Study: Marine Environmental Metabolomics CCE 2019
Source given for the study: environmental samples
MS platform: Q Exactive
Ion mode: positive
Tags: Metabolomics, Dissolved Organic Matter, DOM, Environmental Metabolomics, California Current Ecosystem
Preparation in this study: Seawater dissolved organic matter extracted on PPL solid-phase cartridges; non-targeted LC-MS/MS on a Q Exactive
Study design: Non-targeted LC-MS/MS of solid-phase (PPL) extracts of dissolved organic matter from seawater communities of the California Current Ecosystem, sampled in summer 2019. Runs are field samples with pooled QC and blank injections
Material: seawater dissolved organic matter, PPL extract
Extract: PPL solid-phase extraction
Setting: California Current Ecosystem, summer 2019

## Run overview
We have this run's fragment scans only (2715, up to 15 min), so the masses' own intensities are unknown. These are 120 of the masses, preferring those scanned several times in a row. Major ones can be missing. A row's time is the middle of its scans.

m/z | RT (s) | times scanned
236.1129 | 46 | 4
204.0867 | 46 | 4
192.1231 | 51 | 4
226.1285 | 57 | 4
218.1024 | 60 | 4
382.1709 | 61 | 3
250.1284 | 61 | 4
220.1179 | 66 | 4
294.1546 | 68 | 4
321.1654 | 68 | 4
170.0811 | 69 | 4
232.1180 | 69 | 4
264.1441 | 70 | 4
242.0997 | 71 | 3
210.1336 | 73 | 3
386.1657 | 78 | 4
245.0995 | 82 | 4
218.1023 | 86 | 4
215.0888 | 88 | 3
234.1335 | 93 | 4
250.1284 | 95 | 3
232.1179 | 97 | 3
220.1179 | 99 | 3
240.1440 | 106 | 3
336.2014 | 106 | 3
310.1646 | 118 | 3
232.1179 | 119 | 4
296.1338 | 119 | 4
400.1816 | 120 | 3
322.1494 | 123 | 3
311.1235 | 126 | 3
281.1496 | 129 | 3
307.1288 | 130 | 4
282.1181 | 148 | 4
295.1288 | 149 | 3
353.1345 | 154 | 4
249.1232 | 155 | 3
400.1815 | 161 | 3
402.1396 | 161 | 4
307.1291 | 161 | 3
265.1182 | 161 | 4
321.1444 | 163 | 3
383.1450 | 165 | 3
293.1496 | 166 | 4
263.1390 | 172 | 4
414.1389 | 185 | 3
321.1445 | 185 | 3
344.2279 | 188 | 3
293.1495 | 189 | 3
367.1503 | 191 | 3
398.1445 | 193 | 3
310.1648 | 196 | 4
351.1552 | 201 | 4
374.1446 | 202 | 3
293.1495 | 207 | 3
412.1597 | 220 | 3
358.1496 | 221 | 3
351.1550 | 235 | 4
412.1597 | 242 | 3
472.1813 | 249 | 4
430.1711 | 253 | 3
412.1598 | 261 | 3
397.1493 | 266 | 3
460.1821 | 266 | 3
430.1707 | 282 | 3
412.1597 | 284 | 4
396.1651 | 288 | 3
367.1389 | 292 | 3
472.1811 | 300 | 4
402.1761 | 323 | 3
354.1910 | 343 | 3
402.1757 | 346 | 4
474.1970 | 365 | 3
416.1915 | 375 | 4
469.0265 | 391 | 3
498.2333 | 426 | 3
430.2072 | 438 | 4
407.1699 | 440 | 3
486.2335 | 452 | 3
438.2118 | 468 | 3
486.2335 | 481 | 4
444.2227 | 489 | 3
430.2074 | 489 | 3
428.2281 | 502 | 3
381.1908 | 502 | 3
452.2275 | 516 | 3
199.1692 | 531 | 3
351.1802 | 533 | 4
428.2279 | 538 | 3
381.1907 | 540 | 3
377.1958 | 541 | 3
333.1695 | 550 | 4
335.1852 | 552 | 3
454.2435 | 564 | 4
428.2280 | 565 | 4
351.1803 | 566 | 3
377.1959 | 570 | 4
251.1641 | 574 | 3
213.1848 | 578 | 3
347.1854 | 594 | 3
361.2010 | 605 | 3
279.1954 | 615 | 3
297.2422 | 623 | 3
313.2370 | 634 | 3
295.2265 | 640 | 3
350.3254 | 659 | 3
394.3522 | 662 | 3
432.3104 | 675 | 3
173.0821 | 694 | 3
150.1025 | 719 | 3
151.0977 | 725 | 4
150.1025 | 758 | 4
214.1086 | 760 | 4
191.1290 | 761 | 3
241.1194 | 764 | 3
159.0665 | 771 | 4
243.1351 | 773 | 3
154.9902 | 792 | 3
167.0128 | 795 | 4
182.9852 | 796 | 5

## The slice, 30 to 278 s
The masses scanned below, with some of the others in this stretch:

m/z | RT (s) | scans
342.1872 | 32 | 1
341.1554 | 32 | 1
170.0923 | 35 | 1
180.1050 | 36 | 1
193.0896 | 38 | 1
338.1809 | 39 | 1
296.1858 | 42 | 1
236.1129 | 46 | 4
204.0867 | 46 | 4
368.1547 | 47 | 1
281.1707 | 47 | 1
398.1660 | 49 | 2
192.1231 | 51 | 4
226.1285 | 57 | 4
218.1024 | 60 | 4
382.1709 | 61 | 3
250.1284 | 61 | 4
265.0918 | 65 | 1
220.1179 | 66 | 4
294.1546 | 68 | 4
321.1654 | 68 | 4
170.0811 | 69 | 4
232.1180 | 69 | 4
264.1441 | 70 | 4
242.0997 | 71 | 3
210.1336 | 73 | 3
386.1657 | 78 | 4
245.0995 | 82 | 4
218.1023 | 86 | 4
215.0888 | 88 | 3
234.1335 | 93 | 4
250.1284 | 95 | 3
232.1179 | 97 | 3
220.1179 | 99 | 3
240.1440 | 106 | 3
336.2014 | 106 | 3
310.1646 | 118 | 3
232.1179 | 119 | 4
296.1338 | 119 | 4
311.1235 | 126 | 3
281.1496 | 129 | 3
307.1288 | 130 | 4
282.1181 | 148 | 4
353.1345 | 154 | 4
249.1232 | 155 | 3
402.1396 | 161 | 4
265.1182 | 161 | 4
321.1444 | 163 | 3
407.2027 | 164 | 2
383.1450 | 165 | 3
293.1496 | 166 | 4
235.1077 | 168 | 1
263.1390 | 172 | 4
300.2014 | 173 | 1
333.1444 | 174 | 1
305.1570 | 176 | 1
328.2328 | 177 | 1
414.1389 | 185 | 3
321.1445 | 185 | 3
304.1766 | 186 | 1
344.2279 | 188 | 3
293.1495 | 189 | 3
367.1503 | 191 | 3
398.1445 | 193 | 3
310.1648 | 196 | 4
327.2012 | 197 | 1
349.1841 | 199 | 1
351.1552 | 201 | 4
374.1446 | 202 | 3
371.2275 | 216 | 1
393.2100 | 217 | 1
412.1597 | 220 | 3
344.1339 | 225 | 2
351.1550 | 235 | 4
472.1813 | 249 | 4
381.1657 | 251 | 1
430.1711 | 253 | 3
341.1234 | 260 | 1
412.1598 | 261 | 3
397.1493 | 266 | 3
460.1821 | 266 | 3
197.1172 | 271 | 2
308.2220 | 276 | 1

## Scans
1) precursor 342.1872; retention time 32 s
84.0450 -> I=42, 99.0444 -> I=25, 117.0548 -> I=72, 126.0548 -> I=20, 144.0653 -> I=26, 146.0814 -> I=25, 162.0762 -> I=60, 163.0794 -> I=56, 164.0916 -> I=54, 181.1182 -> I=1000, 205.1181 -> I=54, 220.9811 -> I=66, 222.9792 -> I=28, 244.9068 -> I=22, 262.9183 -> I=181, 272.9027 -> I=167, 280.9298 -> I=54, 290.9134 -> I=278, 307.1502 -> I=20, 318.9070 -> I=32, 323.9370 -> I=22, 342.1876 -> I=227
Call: By mass alone: 117.0548 C5H9O3+. Tentative formulas, best first: C12H28N3O8+ 0.10.

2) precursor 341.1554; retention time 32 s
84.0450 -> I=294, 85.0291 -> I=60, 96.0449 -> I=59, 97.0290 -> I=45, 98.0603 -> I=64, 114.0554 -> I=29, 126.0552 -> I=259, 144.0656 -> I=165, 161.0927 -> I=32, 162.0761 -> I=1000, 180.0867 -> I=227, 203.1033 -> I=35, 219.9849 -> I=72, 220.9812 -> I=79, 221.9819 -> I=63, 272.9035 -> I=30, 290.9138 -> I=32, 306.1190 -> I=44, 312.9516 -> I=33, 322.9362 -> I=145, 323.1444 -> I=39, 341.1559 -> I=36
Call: C12H25N2O9+; most likely C12H24N2O9 as [M+H]+. No structure assigned. (p = 0.99).
Assigned peaks:
341.1559 = C12H25N2O9+ precursor
306.1190 = C12H20NO8+
180.0867 = C6H14NO5+
162.0761 = C6H12NO4+
144.0656 = C6H10NO3+
126.0552 = C6H8NO2+
98.0603 = C5H8NO+
97.0290 = C5H5O2+
96.0449 = C5H6NO+
85.0291 = C4H5O2+
84.0450 = C4H6NO+

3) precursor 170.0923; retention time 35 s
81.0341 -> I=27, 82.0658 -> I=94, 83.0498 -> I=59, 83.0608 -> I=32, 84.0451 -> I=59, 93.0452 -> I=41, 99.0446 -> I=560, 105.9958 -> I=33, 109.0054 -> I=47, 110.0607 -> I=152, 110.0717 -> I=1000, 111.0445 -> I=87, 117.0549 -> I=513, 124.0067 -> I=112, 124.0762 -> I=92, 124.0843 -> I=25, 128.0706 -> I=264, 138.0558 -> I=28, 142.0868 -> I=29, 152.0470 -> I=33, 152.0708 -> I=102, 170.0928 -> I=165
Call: C7H12N3O2+; most likely C7H11N3O2 as [M+H]+. No structure assigned. (p = 0.96).
Assigned peaks:
170.0928 = C7H12N3O2+ precursor
128.0706 = C6H10NO2+
111.0445 = C6H7O2+
110.0717 = C5H8N3+
110.0607 = C6H8NO+
99.0446 = C5H7O2+
93.0452 = C5H5N2+
84.0451 = C4H6NO+
83.0498 = C5H7O+
82.0658 = C5H8N+
Ranked candidates for C7H11N3O2 [M+H]+:
Histidine methyl ester, COC(=O)C(N)Cc1c[nH]cn1 (0.07)
CC(=O)OC(N)Cc1cnc[nH]1 (in silico) (0.05)
not listed (0.88)

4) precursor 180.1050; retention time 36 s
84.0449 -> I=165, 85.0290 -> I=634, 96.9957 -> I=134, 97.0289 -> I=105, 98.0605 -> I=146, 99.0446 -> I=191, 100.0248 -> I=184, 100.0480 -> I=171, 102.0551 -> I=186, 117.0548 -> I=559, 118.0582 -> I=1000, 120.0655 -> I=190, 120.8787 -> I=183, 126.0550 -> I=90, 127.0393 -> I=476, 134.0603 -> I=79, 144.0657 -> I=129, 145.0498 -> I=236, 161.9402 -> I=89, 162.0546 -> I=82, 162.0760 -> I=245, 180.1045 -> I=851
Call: No annotation.

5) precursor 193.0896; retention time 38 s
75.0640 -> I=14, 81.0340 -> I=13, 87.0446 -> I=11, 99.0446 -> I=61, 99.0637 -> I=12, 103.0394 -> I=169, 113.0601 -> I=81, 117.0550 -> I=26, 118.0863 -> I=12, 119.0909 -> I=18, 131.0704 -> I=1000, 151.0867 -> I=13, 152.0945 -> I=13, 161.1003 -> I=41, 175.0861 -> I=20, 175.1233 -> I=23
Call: C8H17O3S+; most likely C8H17O3S as [M]+. No structure assigned. (p = 0.74).
Assigned peaks:
131.0704 = C6H11O3+
113.0601 = C6H9O2+
103.0394 = C4H7O3+
99.0446 = C5H7O2+
Ranked candidates for C8H17O3S [M]+:
COC(=O)CC(O)CC[S+](C)C (in silico) (0.14)
not listed (0.86)

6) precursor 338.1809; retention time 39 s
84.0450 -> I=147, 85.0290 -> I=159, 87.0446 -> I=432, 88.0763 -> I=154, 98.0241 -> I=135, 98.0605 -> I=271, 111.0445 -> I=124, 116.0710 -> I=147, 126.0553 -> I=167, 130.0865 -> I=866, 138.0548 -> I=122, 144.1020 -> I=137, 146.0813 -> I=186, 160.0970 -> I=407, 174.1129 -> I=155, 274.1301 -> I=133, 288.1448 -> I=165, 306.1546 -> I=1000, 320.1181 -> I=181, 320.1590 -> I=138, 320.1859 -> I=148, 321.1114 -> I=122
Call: C14H28NO8+; most likely C14H27NO8 as [M+H]+. No structure assigned. (p = 0.87).
Assigned peaks:
306.1546 = C13H24NO7+
288.1448 = C13H22NO6+
274.1301 = C12H20NO6+
174.1129 = C8H16NO3+
160.0970 = C7H14NO3+
146.0813 = C6H12NO3+
144.1020 = C7H14NO2+
138.0548 = C7H8NO2+
130.0865 = C6H12NO2+
126.0553 = C6H8NO2+
116.0710 = C5H10NO2+
111.0445 = C6H7O2+
98.0605 = C5H8NO+
98.0241 = C4H4NO2+
88.0763 = C4H10NO+
87.0446 = C4H7O2+
85.0290 = C4H5O2+
84.0450 = C4H6NO+

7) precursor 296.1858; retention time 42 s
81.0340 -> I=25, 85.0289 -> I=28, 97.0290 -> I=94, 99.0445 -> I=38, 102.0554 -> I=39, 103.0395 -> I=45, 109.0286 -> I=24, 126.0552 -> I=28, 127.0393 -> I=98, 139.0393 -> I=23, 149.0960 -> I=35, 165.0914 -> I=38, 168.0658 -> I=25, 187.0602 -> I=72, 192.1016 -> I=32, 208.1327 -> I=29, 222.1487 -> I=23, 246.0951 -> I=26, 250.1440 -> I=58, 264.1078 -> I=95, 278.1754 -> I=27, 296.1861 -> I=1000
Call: Composition C16H26NO4+; not identified further. (p = 0.91).
Assigned peaks:
296.1861 = C16H26NO4+ precursor
278.1754 = C16H24NO3+
250.1440 = C14H20NO3+
222.1487 = C13H20NO2+
192.1016 = C11H14NO2+
168.0658 = C8H10NO3+
165.0914 = C10H13O2+
149.0960 = C10H13O+
139.0393 = C7H7O3+
127.0393 = C6H7O3+
126.0552 = C6H8NO2+
109.0286 = C6H5O2+
103.0395 = C4H7O3+
102.0554 = C4H8NO2+
99.0445 = C5H7O2+
97.0290 = C5H5O2+
85.0289 = C4H5O2+
81.0340 = C5H5O+

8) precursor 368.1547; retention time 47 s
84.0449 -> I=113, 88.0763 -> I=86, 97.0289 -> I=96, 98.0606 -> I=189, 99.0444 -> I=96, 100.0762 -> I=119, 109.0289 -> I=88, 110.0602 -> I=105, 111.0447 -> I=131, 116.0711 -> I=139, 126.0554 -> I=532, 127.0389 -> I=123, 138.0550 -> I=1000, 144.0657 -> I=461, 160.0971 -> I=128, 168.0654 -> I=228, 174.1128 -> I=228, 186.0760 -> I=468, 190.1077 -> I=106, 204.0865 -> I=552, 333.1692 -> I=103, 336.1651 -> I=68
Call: C14H26NO10+; most likely C14H25NO10 as [M+H]+. No structure assigned. (p = 0.94).
Assigned peaks:
204.0865 = C8H14NO5+
190.1077 = C8H16NO4+
186.0760 = C8H12NO4+
174.1128 = C8H16NO3+
168.0654 = C8H10NO3+
160.0971 = C7H14NO3+
144.0657 = C6H10NO3+
138.0550 = C7H8NO2+
127.0389 = C6H7O3+
126.0554 = C6H8NO2+
116.0711 = C5H10NO2+
111.0447 = C6H7O2+
110.0602 = C6H8NO+
109.0289 = C6H5O2+
100.0762 = C5H10NO+
99.0444 = C5H7O2+
98.0606 = C5H8NO+
97.0289 = C5H5O2+
88.0763 = C4H10NO+
84.0449 = C4H6NO+

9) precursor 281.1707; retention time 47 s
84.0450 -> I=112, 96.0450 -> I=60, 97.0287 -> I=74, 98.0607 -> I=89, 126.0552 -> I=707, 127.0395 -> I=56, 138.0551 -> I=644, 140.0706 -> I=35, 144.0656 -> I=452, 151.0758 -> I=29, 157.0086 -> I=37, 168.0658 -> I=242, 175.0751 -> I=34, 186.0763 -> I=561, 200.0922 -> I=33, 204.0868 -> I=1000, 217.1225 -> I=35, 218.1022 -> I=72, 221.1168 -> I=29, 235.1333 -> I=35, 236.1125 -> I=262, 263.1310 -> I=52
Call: C11H25N2O6+; most likely C11H21NO6 as [M+NH4]+. No structure assigned. (p = 0.92).
Assigned peaks:
218.1022 = C9H16NO5+
204.0868 = C8H14NO5+
186.0763 = C8H12NO4+
168.0658 = C8H10NO3+
144.0656 = C6H10NO3+
138.0551 = C7H8NO2+
127.0395 = C6H7O3+
126.0552 = C6H8NO2+
98.0607 = C5H8NO+
97.0287 = C5H5O2+
96.0450 = C5H6NO+
84.0450 = C4H6NO+
Ranked candidates for C11H21NO6 [M+NH4]+:
CC(=O)NC1C(OC(C)C)OC(CO)C(O)C1O (0.41)
CCCOC1OC(CO)C(O)C(O)C1NC(C)=O (0.26)
not listed (0.33)

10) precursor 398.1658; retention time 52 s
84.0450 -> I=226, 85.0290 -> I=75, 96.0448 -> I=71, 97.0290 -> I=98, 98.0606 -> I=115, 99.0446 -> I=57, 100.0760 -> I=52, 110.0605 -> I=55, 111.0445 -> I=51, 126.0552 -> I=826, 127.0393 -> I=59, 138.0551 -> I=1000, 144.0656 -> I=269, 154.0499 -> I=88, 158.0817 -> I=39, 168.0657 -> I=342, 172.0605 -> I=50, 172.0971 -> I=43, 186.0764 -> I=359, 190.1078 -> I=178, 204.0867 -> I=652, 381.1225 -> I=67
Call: [M+H]+ of C15H27NO11; a weak lead is COC1C(O)C(CO)OC(OC2C(O)C(CO)OC(O)C2NC(C)=O)C1O or something close to it. (p = 0.52).
Assigned peaks:
204.0867 = C8H14NO5+
190.1078 = C8H16NO4+
186.0764 = C8H12NO4+
172.0971 = C8H14NO3+
172.0605 = C7H10NO4+
168.0657 = C8H10NO3+
154.0499 = C7H8NO3+
144.0656 = C6H10NO3+
138.0551 = C7H8NO2+
127.0393 = C6H7O3+
126.0552 = C6H8NO2+
111.0445 = C6H7O2+
110.0605 = C6H8NO+
100.0760 = C5H10NO+
99.0446 = C5H7O2+
98.0606 = C5H8NO+
97.0290 = C5H5O2+
96.0448 = C5H6NO+
85.0290 = C4H5O2+
84.0450 = C4H6NO+

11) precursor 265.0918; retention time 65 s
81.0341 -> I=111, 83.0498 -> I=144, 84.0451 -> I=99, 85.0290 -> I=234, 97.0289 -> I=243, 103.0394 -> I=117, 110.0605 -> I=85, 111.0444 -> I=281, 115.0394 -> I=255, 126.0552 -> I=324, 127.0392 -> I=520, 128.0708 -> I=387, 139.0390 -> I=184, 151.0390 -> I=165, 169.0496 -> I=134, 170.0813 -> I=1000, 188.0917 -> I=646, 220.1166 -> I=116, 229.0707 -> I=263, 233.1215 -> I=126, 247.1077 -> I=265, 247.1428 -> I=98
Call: C10H17O8+; most likely C10H16O8 as [M+H]+. No structure assigned.

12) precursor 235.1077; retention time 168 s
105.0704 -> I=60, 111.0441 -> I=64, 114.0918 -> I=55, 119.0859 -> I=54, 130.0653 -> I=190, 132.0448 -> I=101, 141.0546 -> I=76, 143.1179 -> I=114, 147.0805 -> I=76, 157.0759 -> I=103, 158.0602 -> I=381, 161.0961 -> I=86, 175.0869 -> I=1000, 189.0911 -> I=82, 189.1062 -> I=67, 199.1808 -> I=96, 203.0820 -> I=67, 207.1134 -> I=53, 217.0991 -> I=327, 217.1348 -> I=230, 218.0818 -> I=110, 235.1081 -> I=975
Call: C12H15N2O3+; most likely C12H14N2O3 as [M+H]+. No structure assigned. (p = 0.86).
Assigned peaks:
235.1081 = C12H15N2O3+ precursor
218.0818 = C12H12NO3+
207.1134 = C11H15N2O2+
203.0820 = C11H11N2O2+
175.0869 = C10H11N2O+
161.0961 = C11H13O+
158.0602 = C10H8NO+
157.0759 = C10H9N2+
147.0805 = C10H11O+
141.0546 = C7H9O3+
132.0448 = C8H6NO+
130.0653 = C9H8N+
119.0859 = C9H11+
114.0918 = C6H12NO+
111.0441 = C6H7O2+
105.0704 = C8H9+
Ranked candidates for C12H14N2O3 [M+H]+:
COC(=O)C(N)CC1C(=O)Nc2ccccc21 (in silico) (0.15)
COC(=O)CC1c2ccccc2NC(=O)C1N (0.05)
COC(=O)C1CC2c3ccccc3NOC2N1 (0.05)
COC(=O)C1CC2(O)c3ccccc3NC2N1 (0.05)
not listed (0.70)

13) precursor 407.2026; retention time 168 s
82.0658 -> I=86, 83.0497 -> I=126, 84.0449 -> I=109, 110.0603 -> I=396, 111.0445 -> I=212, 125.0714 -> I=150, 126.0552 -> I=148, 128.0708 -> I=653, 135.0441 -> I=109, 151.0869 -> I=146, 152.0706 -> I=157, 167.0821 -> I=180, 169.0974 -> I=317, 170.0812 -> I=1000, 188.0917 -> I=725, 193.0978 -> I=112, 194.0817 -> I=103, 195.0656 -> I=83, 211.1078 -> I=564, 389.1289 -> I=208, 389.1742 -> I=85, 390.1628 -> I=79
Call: C17H31N2O9+; most likely C17H30N2O9 as [M+H]+. No structure assigned. (p = 0.83).
Assigned peaks:
211.1078 = C10H15N2O3+
195.0656 = C10H11O4+
194.0817 = C10H12NO3+
193.0978 = C10H13N2O2+
188.0917 = C8H14NO4+
170.0812 = C8H12NO3+
169.0974 = C8H13N2O2+
167.0821 = C8H11N2O2+
152.0706 = C8H10NO2+
151.0869 = C8H11N2O+
135.0441 = C8H7O2+
128.0708 = C6H10NO2+
126.0552 = C6H8NO2+
125.0714 = C6H9N2O+
111.0445 = C6H7O2+
110.0603 = C6H8NO+
84.0449 = C4H6NO+
83.0497 = C5H7O+
82.0658 = C5H8N+

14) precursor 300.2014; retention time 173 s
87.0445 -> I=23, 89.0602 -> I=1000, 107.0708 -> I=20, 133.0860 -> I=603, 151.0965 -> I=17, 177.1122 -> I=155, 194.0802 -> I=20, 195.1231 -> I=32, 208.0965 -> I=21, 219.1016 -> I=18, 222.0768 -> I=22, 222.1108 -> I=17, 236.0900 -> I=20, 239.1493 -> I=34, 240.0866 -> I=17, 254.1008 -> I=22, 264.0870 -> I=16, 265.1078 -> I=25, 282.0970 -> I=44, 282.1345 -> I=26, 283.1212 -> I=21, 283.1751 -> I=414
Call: C12H26O7, seen as [M+NH4]+; assigned to Hexaethylene glycol, OCCOCCOCCOCCOCCOCCO. (p = 0.95). Likely class: Organooxygen compounds.
Assigned peaks:
283.1751 = C12H27O7+
133.0860 = C6H13O3+ (piece *CCOCCOCCO)
89.0602 = C4H9O2+ (piece *CCOCCO)
Ranked candidates for C12H26O7 [M+NH4]+:
Hexaethylene glycol, OCCOCCOCCOCCOCCOCCO (0.95)
not listed (0.05)

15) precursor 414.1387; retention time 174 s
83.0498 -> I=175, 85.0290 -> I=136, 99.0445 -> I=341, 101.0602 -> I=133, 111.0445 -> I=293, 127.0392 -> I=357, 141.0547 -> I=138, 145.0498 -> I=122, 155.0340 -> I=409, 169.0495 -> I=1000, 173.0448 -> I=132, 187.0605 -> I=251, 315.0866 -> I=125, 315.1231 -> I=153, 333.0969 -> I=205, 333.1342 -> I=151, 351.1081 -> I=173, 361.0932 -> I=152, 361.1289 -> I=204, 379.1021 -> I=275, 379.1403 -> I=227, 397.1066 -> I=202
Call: C18H24NO10+; most likely C18H20O10 as [M+NH4]+. No structure assigned. (p = 0.90).
Assigned peaks:
379.1021 = C18H19O9+
361.0932 = C18H17O8+
351.1081 = C17H19O8+
333.0969 = C17H17O7+
315.0866 = C17H15O6+
187.0605 = C8H11O5+
173.0448 = C7H9O5+
169.0495 = C8H9O4+
155.0340 = C7H7O4+
145.0498 = C6H9O4+
141.0547 = C7H9O3+
127.0392 = C6H7O3+
111.0445 = C6H7O2+
101.0602 = C5H9O2+
99.0445 = C5H7O2+
85.0290 = C4H5O2+
83.0498 = C5H7O+

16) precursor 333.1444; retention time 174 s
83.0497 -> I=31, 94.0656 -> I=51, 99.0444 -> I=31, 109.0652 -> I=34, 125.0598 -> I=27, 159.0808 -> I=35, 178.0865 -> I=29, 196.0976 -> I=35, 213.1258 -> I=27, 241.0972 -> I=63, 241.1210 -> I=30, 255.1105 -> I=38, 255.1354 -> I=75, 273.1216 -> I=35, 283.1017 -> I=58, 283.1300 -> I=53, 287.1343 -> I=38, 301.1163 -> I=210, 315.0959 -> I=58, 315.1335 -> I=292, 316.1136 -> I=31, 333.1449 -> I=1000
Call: C17H21N2O5+; most likely C17H20N2O5 as [M+H]+. No structure assigned.

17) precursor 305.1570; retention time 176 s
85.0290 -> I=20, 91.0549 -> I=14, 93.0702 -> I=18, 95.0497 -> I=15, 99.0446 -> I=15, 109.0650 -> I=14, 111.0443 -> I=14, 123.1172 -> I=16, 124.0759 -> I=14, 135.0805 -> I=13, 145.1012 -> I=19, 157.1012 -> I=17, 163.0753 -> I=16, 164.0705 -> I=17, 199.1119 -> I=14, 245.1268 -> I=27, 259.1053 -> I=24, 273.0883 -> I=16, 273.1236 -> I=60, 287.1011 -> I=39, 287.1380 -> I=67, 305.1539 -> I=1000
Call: Elutes with scan 14, and together they fit one molecule, C12H26O7, as [M+NH4]+ there and [M+Na]+ here. From this scan alone: By mass alone: 157.1012 C12H13+, 145.1012 C11H13+, 124.0759 C7H10NO+, 123.1172 C9H15+, 111.0443 C6H7O2+, 109.0650 C7H9O+, 99.0446 C5H7O2+, 95.0497 C6H7O+, 93.0702 C7H9+, 91.0549 C7H7+, 85.0290 C4H5O2+.

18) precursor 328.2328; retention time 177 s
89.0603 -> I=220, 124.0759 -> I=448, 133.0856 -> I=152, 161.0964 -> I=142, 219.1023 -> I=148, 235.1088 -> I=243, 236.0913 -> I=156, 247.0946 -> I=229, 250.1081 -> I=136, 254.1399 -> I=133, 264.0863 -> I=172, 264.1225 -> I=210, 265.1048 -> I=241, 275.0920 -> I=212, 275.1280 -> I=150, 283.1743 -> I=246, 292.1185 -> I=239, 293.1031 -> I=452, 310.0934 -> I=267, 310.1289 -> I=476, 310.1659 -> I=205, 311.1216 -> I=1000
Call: Composition C14H34NO7+; not identified further. This scan alone may not settle the call. Much of the strong signal is not assigned to this ion.

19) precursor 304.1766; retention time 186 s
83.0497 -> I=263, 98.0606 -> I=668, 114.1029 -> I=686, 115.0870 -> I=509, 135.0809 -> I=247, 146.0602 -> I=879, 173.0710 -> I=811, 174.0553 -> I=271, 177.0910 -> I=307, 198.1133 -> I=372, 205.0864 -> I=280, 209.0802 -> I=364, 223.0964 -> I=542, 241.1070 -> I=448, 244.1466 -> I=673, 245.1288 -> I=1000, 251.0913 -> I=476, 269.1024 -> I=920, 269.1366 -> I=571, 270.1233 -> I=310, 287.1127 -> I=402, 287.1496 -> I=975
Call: By mass alone: 115.0870 C5H11N2O+, 114.1029 C5H12N3+, 98.0606 C5H8NO+, 83.0497 C5H7O+.

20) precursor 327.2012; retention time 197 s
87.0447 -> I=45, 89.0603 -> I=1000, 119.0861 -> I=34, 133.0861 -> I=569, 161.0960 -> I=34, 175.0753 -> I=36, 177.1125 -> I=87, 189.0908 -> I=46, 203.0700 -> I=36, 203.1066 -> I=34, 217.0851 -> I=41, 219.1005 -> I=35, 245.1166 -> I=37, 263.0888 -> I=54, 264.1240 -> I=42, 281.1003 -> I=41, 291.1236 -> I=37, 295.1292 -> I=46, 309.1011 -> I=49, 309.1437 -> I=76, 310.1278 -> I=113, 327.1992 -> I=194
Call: [M+H]+ of C14H30O8; a weak lead is heptaethylene glycol, OCCOCCOCCOCCOCCOCCOCCO or something close to it. (p = 0.70).
Assigned peaks:
327.1992 = C14H31O8+ precursor
177.1125 = C8H17O4+
133.0861 = C6H13O3+
89.0603 = C4H9O2+
87.0447 = C4H7O2+
Ranked candidates for C14H30O8 [M+H]+:
heptaethylene glycol, OCCOCCOCCOCCOCCOCCOCCO (0.14)
not listed (0.86)

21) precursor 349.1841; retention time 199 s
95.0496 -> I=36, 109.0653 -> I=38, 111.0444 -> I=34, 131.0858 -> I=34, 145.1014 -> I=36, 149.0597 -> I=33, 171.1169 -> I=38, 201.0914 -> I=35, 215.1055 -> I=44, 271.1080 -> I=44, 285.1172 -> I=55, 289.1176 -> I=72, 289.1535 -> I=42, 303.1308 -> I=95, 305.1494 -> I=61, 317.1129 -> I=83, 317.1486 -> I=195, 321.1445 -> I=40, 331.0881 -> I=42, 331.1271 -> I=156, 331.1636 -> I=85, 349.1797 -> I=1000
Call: Elutes with scan 20, and the two masses fit one molecule, C14H30O8, as [M+H]+ there and [M+Na]+ here. Going by this scan only: By mass alone: 171.1169 C13H15+, 145.1014 C11H13+, 131.0858 C10H11+, 111.0444 C6H7O2+, 109.0653 C7H9O+, 95.0496 C6H7O+.

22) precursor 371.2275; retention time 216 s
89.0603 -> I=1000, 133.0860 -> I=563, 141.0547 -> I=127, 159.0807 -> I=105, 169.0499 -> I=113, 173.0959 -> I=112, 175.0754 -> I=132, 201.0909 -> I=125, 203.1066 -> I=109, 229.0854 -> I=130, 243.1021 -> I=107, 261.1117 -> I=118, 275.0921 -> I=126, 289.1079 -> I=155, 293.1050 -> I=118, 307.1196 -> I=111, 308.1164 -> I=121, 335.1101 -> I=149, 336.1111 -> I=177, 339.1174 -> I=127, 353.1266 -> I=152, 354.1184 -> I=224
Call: Tentatively Octaethylene glycol, OCCOCCOCCOCCOCCOCCOCCOCCO (C16H34O9, [M+H]+). (p = 0.61).
Assigned peaks:
203.1066 = C13H15O2+
201.0909 = C13H13O2+
175.0754 = C11H11O2+
173.0959 = C12H13O+
169.0499 = C8H9O4+
159.0807 = C11H11O+
141.0547 = C7H9O3+
133.0860 = C6H13O3+
89.0603 = C4H9O2+
Ranked candidates for C16H34O9 [M+H]+:
Octaethylene glycol, OCCOCCOCCOCCOCCOCCOCCOCCO (0.61)
not listed (0.39)

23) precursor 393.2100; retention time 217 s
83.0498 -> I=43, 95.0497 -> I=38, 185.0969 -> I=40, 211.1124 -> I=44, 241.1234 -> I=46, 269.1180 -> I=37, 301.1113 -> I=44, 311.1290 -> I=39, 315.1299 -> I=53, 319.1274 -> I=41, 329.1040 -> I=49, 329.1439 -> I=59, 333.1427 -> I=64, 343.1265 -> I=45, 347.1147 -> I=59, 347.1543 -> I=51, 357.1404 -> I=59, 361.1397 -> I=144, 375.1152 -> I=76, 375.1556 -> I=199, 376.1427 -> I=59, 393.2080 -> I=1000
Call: Appears at about the same time as scan 22, and together they fit one molecule, C16H34O9, as [M+H]+ there and [M+Na]+ here. From this scan alone: By mass alone: 95.0497 C6H7O+, 83.0498 C5H7O+.

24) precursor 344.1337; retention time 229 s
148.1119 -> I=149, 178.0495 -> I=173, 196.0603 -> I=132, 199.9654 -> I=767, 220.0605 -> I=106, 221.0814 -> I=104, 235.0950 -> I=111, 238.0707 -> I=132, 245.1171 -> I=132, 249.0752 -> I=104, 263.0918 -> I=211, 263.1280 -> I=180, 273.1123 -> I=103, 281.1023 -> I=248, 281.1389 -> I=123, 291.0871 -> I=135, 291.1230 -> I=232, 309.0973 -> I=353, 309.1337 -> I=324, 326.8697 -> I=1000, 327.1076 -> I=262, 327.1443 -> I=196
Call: C15H22NO8+; most likely C15H18O8 as [M+NH4]+. No structure assigned.

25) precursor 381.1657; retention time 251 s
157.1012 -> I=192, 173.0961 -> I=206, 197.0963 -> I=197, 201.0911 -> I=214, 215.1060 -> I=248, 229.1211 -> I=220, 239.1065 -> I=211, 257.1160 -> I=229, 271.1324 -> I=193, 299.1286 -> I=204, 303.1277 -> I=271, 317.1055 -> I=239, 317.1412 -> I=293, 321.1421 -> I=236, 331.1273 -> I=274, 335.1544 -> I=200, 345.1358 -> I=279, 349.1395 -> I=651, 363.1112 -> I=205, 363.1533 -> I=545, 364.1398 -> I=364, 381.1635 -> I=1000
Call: Mass differences fit NH3 to 364.1398. By mass alone: 157.1012 C12H13+.

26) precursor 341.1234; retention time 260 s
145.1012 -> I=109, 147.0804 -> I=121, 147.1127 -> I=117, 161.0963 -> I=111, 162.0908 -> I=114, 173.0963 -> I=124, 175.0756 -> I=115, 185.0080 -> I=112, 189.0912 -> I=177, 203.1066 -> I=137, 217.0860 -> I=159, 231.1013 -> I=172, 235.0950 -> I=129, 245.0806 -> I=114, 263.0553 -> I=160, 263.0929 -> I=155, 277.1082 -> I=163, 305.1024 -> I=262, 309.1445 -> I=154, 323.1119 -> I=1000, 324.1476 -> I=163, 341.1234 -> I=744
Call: C16H21O8+; most likely C16H20O8 as [M+H]+. No structure assigned.

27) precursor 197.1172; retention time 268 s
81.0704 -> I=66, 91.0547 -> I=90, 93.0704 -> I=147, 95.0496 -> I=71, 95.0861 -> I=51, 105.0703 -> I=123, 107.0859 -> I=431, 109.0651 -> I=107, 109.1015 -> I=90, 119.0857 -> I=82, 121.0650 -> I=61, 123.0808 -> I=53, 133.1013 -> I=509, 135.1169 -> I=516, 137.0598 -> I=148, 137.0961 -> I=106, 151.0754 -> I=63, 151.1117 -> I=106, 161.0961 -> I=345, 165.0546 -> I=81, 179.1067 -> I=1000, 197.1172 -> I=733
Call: Level 2: Loliolide | C11H16O3 | [M+H]+ | CC1(C)CC(O)CC2(C)OC(=O)C=C12.
Assigned peaks:
197.1172 = C11H17O3+ precursor
179.1067 = C11H15O2+
161.0961 = C11H13O+
151.1117 = C10H15O+
151.0754 = C9H11O2+
137.0961 = C9H13O+
137.0598 = C8H9O2+
135.1169 = C10H15+
133.1013 = C10H13+
123.0808 = C8H11O+
121.0650 = C8H9O+
119.0857 = C9H11+
109.1015 = C8H13+
109.0651 = C7H9O+
107.0859 = C8H11+
105.0703 = C8H9+
95.0861 = C7H11+
95.0496 = C6H7O+
93.0704 = C7H9+
91.0547 = C7H7+
81.0704 = C6H9+

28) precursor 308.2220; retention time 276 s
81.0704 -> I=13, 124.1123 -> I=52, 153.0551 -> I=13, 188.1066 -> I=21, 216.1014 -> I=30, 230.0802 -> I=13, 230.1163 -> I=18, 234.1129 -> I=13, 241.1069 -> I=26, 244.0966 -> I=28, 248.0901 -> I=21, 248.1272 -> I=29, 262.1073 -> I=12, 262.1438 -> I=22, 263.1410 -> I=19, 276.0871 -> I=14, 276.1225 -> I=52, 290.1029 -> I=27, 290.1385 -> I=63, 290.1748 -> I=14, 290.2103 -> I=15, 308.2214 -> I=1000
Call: C18H30NO3+; most likely C18H29NO3 as [M+H]+. No structure assigned.

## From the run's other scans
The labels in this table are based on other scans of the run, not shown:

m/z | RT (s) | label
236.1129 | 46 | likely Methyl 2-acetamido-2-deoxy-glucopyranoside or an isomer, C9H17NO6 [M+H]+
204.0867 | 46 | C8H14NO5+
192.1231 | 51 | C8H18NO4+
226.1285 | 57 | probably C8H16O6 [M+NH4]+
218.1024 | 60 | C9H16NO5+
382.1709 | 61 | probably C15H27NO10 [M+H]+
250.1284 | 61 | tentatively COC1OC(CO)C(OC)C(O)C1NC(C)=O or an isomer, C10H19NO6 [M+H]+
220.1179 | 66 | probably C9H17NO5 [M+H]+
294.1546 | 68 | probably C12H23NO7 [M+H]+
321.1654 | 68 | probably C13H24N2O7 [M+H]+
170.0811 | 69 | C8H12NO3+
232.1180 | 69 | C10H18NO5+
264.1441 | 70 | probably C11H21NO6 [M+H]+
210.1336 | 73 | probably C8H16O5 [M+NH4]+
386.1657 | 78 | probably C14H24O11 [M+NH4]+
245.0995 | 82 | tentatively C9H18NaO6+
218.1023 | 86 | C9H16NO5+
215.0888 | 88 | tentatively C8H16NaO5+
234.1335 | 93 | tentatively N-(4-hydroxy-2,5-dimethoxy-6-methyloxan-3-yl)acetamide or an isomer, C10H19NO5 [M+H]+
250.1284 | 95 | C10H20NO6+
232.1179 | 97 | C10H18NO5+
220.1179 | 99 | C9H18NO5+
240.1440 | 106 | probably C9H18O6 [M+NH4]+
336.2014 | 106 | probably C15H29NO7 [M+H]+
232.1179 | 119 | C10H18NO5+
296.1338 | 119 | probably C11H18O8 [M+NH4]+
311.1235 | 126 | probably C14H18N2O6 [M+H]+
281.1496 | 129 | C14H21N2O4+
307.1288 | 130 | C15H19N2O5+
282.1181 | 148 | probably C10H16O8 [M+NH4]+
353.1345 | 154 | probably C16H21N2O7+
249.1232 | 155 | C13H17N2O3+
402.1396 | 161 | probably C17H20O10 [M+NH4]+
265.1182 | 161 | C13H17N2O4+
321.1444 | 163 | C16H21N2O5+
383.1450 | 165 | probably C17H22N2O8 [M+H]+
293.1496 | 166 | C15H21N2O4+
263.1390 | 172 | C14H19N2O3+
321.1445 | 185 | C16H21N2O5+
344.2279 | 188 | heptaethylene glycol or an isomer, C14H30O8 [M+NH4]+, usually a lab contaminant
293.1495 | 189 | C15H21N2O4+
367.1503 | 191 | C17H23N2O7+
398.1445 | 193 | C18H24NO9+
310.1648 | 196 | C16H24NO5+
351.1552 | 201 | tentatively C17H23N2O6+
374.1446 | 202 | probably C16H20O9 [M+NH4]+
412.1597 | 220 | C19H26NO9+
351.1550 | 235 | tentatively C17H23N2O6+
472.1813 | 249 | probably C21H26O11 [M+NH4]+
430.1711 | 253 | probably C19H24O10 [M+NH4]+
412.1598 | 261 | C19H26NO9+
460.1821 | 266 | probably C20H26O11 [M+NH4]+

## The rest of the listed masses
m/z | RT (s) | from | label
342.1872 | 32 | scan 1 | not assigned
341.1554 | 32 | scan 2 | probably C12H24N2O9 [M+H]+
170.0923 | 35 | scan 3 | probably C7H11N3O2 [M+H]+
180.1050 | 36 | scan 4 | not assigned
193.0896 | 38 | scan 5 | probably C8H17O3S [M]+
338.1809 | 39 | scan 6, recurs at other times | probably C14H27NO8 [M+H]+ (perhaps background, or a peak's tail)
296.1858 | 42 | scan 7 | C16H26NO4+
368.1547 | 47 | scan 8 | probably C14H25NO10 [M+H]+
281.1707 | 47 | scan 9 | probably C11H21NO6 [M+NH4]+
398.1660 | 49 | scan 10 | tentatively COC1C(O)C(CO)OC(OC2C(O)C(CO)OC(O)C2NC(C)=O)C1O or an isomer, C15H27NO11 [M+H]+
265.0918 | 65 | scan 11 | probably C10H16O8 [M+H]+
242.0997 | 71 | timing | probably [M+Na]+ of the molecule that gives 220.1179 (C9H17NO5)
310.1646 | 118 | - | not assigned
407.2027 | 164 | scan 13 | probably C17H30N2O9 [M+H]+
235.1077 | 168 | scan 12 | probably C12H14N2O3 [M+H]+
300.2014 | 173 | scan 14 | Hexaethylene glycol, C12H26O7 [M+NH4]+, usually a lab contaminant
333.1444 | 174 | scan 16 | probably C17H20N2O5 [M+H]+
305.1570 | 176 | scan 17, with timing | probably [M+Na]+ of the molecule that gives 300.2014 (Hexaethylene glycol), usually a lab contaminant
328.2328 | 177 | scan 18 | probably C14H34NO7+ (the spectrum may be mixed)
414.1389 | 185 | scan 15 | probably C18H20O10 [M+NH4]+
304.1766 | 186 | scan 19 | not assigned
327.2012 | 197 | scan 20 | tentatively heptaethylene glycol or an isomer, C14H30O8 [M+H]+, usually a lab contaminant
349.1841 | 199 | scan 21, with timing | probably [M+Na]+ of the molecule that gives 327.2012 (tentatively heptaethylene glycol or an isomer), usually a lab contaminant
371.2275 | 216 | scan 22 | tentatively Octaethylene glycol, C16H34O9 [M+H]+, usually a lab contaminant
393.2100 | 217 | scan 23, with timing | probably [M+Na]+ of the molecule that gives 371.2275 (tentatively Octaethylene glycol), usually a lab contaminant
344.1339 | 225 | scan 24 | probably C15H18O8 [M+NH4]+
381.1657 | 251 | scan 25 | not assigned
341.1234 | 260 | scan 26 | probably C16H20O8 [M+H]+
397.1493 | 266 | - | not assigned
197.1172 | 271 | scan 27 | putatively Loliolide, C11H16O3 [M+H]+
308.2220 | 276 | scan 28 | probably C18H29NO3 [M+H]+

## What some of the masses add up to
- At 66 s, 2 masses probably come from one molecule, C9H17NO5: 220.1179 [M+H]+ and 242.0997 [M+Na]+.
- At 173 s, 2 masses probably come from one molecule, Hexaethylene glycol (C12H26O7), usually a lab contaminant: 300.2014 [M+NH4]+ and 305.1570 [M+Na]+.
- At 197 s, 2 masses probably come from one molecule, tentatively heptaethylene glycol or an isomer (C14H30O8), usually a lab contaminant: 327.2012 [M+H]+ and 349.1841 [M+Na]+.
- At 216 s, 2 masses probably come from one molecule, tentatively Octaethylene glycol (C16H34O9), usually a lab contaminant: 371.2275 [M+H]+ and 393.2100 [M+Na]+.